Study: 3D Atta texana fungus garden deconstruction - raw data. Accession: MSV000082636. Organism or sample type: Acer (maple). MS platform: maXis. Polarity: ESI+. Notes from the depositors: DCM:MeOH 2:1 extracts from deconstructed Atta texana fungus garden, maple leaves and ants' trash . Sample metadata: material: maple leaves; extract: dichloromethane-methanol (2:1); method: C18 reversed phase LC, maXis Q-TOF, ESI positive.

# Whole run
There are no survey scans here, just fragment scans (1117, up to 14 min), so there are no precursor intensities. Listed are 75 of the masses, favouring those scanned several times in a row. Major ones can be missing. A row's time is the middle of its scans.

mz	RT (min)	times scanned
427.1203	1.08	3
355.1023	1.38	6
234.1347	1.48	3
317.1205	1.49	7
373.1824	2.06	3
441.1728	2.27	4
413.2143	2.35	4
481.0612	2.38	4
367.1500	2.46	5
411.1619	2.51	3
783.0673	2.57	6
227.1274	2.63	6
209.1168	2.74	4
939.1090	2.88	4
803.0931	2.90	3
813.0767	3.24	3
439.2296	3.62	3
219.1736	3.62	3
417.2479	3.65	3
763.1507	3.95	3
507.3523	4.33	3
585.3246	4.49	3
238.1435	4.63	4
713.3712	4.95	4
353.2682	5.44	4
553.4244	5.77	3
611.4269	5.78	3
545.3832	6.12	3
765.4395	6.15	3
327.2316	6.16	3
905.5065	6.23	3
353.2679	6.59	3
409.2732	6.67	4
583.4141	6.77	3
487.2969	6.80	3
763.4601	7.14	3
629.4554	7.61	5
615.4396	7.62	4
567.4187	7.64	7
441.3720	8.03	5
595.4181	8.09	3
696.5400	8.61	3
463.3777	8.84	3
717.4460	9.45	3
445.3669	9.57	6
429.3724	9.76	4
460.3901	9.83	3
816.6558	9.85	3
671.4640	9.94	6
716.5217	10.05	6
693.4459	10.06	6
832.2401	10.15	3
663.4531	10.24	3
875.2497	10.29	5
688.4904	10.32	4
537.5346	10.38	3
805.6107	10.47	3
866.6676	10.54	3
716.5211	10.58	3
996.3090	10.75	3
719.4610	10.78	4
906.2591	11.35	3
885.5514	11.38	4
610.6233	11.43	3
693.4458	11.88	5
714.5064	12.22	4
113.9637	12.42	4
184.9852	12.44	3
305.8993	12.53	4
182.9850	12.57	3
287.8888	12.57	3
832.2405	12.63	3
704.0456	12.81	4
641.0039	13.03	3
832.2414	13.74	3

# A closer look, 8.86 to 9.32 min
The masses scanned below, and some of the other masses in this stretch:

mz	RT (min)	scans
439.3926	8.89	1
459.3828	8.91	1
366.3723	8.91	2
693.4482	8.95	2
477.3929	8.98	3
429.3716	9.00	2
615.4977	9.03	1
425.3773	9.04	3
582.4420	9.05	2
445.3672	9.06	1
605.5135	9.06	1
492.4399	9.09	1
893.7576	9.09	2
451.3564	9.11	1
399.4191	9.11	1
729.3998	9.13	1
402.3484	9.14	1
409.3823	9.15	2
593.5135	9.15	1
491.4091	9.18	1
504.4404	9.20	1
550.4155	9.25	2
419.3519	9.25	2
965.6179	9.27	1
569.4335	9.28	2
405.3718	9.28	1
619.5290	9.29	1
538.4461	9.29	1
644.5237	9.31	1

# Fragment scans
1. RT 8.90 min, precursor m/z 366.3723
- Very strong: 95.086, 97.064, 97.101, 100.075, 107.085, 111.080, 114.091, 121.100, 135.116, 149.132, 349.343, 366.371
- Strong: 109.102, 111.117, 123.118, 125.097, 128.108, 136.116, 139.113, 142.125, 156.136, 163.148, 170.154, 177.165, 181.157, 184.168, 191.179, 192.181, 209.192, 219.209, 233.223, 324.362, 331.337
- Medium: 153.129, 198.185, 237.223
A weak lead: FA 24:1 amide, C24H47NO, [M+H]+.
Peaks:
366.371: C24H48NO+ (precursor)
331.337: C24H43+
324.362: C22H46N+
198.185: C12H24NO+
191.179: C14H23+
177.165: C13H21+
170.154: C10H20NO+
163.148: C12H19+
149.132: C11H17+
135.116: C10H15+
123.118: C9H15+
121.100: C9H13+
114.091: C6H12NO+
111.117: C8H15+
111.080: C7H11O+
109.102: C8H13+
107.085: C8H11+
100.075: C5H10NO+
97.101: C7H13+
97.064: C6H9O+
95.086: C7H11+

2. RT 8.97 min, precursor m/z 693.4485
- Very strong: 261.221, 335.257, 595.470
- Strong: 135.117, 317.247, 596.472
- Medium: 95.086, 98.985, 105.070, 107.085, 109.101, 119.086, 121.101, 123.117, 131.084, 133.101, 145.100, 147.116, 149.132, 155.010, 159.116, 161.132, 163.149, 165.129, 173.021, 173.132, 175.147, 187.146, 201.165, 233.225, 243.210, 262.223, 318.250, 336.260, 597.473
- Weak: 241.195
Probably PA 36:6, C39H65O8P, as [M+H]+.
Peaks:
595.470: C39H63O4+
335.257: C21H35O3+
317.247: C21H33O2+
261.221: C18H29O+
243.210: C18H27+
233.225: C17H29+
175.147: C13H19+
173.132: C13H17+
173.021: C3H10O6P+
163.149: C12H19+
161.132: C12H17+
159.116: C12H15+
155.010: C3H8O5P+
149.132: C11H17+
147.116: C11H15+
145.100: C11H13+
135.117: C10H15+
133.101: C10H13+
123.117: C9H15+
121.101: C9H13+
119.086: C9H11+
109.101: C8H13+
107.085: C8H11+
105.070: C8H9+
98.985: H4O4P+
95.086: C7H11+

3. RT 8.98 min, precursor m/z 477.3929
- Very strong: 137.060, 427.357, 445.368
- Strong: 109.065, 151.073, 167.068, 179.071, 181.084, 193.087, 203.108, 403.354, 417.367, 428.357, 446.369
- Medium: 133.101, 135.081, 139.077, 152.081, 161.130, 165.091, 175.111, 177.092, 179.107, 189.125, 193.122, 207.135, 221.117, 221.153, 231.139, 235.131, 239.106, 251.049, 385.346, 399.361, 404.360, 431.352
Likely formula C30H52O4 ([M+H]+, ion C30H53O4+).
Peaks:
445.368: C29H49O3+
431.352: C28H47O3+
427.357: C29H47O2+
399.361: C28H47O+
385.346: C27H45O+
235.131: C14H19O3+
221.153: C14H21O2+
221.117: C13H17O3+
193.122: C12H17O2+
193.087: C11H13O3+
179.107: C11H15O2+
179.071: C10H11O3+
175.111: C12H15O+
165.091: C10H13O2+
137.060: C8H9O2+
133.101: C10H13+
109.065: C7H9O+

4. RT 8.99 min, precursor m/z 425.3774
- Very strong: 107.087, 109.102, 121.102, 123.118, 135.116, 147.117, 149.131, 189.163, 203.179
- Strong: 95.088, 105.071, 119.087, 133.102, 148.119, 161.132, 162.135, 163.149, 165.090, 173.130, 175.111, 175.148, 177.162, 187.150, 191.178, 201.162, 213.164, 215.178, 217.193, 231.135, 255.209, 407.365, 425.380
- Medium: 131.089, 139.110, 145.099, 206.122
Composition C30H49O+; not identified further.

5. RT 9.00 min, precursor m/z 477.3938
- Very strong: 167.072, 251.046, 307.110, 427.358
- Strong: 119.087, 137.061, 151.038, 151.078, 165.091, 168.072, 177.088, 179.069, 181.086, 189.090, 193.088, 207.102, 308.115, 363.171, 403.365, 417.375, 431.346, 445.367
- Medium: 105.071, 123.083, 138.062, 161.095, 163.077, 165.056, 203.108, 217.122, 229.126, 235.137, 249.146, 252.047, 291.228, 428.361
Best ion formula, uncertain: C30H53O4+.

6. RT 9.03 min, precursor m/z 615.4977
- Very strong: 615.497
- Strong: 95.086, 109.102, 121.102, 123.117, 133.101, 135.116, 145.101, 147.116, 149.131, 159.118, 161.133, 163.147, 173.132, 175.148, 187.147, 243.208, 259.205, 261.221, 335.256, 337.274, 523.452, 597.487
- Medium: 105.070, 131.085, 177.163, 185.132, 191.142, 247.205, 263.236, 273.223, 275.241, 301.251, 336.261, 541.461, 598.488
Best ion formula, uncertain: C39H67O5+.
Peaks:
615.497: C39H67O5+ (precursor)
597.487: C39H65O4+
541.461: C36H61O3+
523.452: C36H59O2+
337.274: C21H37O3+
335.256: C21H35O3+
301.251: C21H33O+
263.236: C18H31O+
261.221: C18H29O+
259.205: C18H27O+
247.205: C17H27O+
191.142: C13H19O+
185.132: C14H17+
177.163: C13H21+
175.148: C13H19+
173.132: C13H17+
163.147: C12H19+
161.133: C12H17+
149.131: C11H17+
145.101: C11H13+
135.116: C10H15+
133.101: C10H13+
131.085: C10H11+
123.117: C9H15+
121.102: C9H13+
109.102: C8H13+
105.070: C8H9+
95.086: C7H11+

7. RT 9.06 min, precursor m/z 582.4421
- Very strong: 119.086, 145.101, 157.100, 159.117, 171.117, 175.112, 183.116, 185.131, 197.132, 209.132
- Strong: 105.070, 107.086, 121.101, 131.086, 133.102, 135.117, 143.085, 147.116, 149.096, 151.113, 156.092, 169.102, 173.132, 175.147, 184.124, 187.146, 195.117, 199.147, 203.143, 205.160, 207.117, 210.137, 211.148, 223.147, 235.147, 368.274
Fragments with one fitting formula: 173.132 C13H17+, 171.117 C13H15+, 159.117 C12H15+, 149.096 C10H13O+, 147.116 C11H15+, 145.101 C11H13+, 143.085 C11H11+, 135.117 C10H15+, 133.102 C10H13+, 131.086 C10H11+, 121.101 C9H13+, 119.086 C9H11+, 107.086 C8H11+, 105.070 C8H9+. No confident formula. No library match.

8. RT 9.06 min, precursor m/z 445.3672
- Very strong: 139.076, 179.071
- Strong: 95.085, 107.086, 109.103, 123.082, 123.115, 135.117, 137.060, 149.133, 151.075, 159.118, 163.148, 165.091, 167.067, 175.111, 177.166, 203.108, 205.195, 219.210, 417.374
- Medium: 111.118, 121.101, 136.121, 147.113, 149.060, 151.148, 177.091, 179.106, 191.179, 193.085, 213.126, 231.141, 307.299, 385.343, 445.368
Best ion formula, uncertain: C29H49O3+.
Peaks:
445.368: C29H49O3+ (precursor)
307.299: C21H39O+
219.210: C16H27+
213.126: C15H17O+
205.195: C15H25+
193.085: C11H13O3+
191.179: C14H23+
179.106: C11H15O2+
179.071: C10H11O3+
177.091: C11H13O2+
175.111: C12H15O+
165.091: C10H13O2+
163.148: C12H19+
151.148: C11H19+
151.075: C9H11O2+
149.133: C11H17+
149.060: C9H9O2+
137.060: C8H9O2+
135.117: C10H15+
121.101: C9H13+
107.086: C8H11+
95.085: C7H11+

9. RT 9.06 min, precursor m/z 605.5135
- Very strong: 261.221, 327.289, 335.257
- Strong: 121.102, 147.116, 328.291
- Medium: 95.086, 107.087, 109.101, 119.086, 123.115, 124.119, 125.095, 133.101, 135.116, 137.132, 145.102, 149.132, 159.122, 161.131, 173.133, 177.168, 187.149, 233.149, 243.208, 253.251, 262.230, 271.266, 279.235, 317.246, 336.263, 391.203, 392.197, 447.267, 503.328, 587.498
Likely formula C38H68O5 ([M+H]+, ion C38H69O5+). Class: Glycerolipids.
Peaks:
335.257: C21H35O3+
327.289: C20H39O3+
317.246: C21H33O2+
262.230: C18H30O+•
261.221: C18H29O+
253.251: C17H33O+
173.133: C13H17+
161.131: C12H17+
149.132: C11H17+
147.116: C11H15+
145.102: C11H13+
137.132: C10H17+
135.116: C10H15+
133.101: C10H13+
125.095: C8H13O+
119.086: C9H11+
109.101: C8H13+
95.086: C7H11+

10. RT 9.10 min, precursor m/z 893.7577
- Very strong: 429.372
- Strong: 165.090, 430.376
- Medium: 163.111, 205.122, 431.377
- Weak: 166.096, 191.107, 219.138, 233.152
Composition C58H101O6+; not identified further.
Peaks:
429.372: C29H49O2+
205.122: C13H17O2+
165.090: C10H13O2+
163.111: C11H15O+

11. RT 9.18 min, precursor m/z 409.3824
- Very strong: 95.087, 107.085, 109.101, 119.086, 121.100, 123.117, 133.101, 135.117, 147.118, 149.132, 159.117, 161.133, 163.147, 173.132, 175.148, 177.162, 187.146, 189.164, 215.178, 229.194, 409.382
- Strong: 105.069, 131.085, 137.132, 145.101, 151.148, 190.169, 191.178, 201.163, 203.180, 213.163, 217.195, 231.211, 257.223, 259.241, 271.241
Composition C30H49+; not identified further.
Peaks:
409.382: C30H49+ (precursor)
271.241: C20H31+
259.241: C19H31+
231.211: C17H27+
217.195: C16H25+
213.163: C16H21+
203.180: C15H23+
191.178: C14H23+
189.164: C14H21+
175.148: C13H19+
173.132: C13H17+
163.147: C12H19+
161.133: C12H17+
159.117: C12H15+
151.148: C11H19+
149.132: C11H17+
145.101: C11H13+
137.132: C10H17+
135.117: C10H15+
133.101: C10H13+
131.085: C10H11+
123.117: C9H15+
121.100: C9H13+
119.086: C9H11+
109.101: C8H13+
107.085: C8H11+
105.069: C8H9+

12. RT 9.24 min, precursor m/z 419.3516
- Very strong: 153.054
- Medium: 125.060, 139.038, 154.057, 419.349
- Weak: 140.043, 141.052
Likely formula C27H46O3 ([M+H]+, ion C27H47O3+).
Structure candidates for C27H46O3 [M+H]+, most likely first:
CCCCCCCCCCCCCCCCCCCCC1=CC(=O)C=C(OC)C1=O (in silico) 0.08
COc1c(O)cc(O)cc1CCC(C)CCCC(C)CCCC(C)CCC=C(C)C 0.04
something else 0.88
Peaks:
419.349: C27H47O3+ (precursor)
153.054: C8H9O3+
139.038: C7H7O3+
125.060: C7H9O2+

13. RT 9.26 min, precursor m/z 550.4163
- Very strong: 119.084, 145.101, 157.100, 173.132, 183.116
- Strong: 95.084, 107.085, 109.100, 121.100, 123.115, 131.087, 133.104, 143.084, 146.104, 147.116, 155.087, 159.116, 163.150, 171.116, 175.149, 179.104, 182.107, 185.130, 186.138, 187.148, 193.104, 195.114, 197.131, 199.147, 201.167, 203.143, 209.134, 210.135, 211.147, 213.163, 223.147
Fragments with one fitting formula: 173.132 C13H17+, 147.116 C11H15+, 145.101 C11H13+, 107.085 C8H11+. No confident formula. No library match.

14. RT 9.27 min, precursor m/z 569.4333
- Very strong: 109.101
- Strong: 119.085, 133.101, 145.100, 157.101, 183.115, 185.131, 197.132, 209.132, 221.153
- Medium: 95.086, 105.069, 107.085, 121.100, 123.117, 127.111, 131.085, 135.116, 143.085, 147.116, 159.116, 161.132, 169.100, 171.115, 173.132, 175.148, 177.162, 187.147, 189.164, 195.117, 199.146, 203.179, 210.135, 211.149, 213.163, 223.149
Composition C40H57O2+; not identified further. Class: Prenol lipids.
Peaks:
221.153: C14H21O2+
213.163: C16H21+
211.149: C16H19+
209.132: C16H17+
203.179: C15H23+
197.132: C15H17+
195.117: C15H15+
189.164: C14H21+
187.147: C14H19+
175.148: C13H19+
173.132: C13H17+
161.132: C12H17+
159.116: C12H15+
157.101: C12H13+
147.116: C11H15+
145.100: C11H13+
143.085: C11H11+
135.116: C10H15+
133.101: C10H13+
131.085: C10H11+
127.111: C8H15O+
123.117: C9H15+
121.100: C9H13+
119.085: C9H11+
109.101: C8H13+
107.085: C8H11+
105.069: C8H9+
95.086: C7H11+

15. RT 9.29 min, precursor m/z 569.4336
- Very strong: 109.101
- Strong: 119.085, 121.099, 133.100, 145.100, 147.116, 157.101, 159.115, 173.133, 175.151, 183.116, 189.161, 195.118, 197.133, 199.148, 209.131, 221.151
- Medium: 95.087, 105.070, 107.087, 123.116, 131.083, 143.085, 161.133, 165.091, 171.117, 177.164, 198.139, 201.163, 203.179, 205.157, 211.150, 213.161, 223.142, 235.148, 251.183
Fragments with one fitting formula: 173.133 C13H17+, 161.133 C12H17+, 157.101 C12H13+, 143.085 C11H11+, 123.116 C9H15+, 119.085 C9H11+, 109.101 C8H13+, 105.070 C8H9+. No confident formula. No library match.

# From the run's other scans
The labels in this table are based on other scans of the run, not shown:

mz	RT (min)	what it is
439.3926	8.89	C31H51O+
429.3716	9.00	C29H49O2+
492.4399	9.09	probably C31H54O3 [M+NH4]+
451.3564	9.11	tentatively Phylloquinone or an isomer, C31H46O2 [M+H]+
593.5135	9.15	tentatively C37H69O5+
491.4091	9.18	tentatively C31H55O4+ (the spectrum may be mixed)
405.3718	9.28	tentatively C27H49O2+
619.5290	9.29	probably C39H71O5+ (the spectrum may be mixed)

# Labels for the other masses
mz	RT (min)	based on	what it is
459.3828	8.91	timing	probably [M+H-H2O]+ of the molecule that gives 477.3929 (C30H52O4)
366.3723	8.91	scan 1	tentatively FA 24:1 amide, C24H47NO [M+H]+, usually a lab contaminant
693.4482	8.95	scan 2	likely PA 36:6, C39H65O8P [M+H]+
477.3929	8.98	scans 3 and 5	probably C30H52O4 [M+H]+
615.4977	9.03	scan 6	tentatively C39H67O5+
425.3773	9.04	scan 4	probably C30H49O+
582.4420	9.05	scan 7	unknown
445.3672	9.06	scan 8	tentatively C29H49O3+
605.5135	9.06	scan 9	probably C38H68O5 [M+H]+
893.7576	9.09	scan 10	C58H101O6+
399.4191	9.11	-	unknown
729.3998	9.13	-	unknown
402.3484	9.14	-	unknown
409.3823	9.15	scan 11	C30H49+
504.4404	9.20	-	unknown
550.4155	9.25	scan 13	unknown
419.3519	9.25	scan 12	probably C27H46O3 [M+H]+
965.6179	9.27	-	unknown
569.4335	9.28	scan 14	C40H57O2+
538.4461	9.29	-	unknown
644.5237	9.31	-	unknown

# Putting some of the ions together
- At 8.98 min, 2 masses probably come from one molecule, C30H52O4: 477.3929 [M+H]+ and 459.3828 [M+H-H2O]+.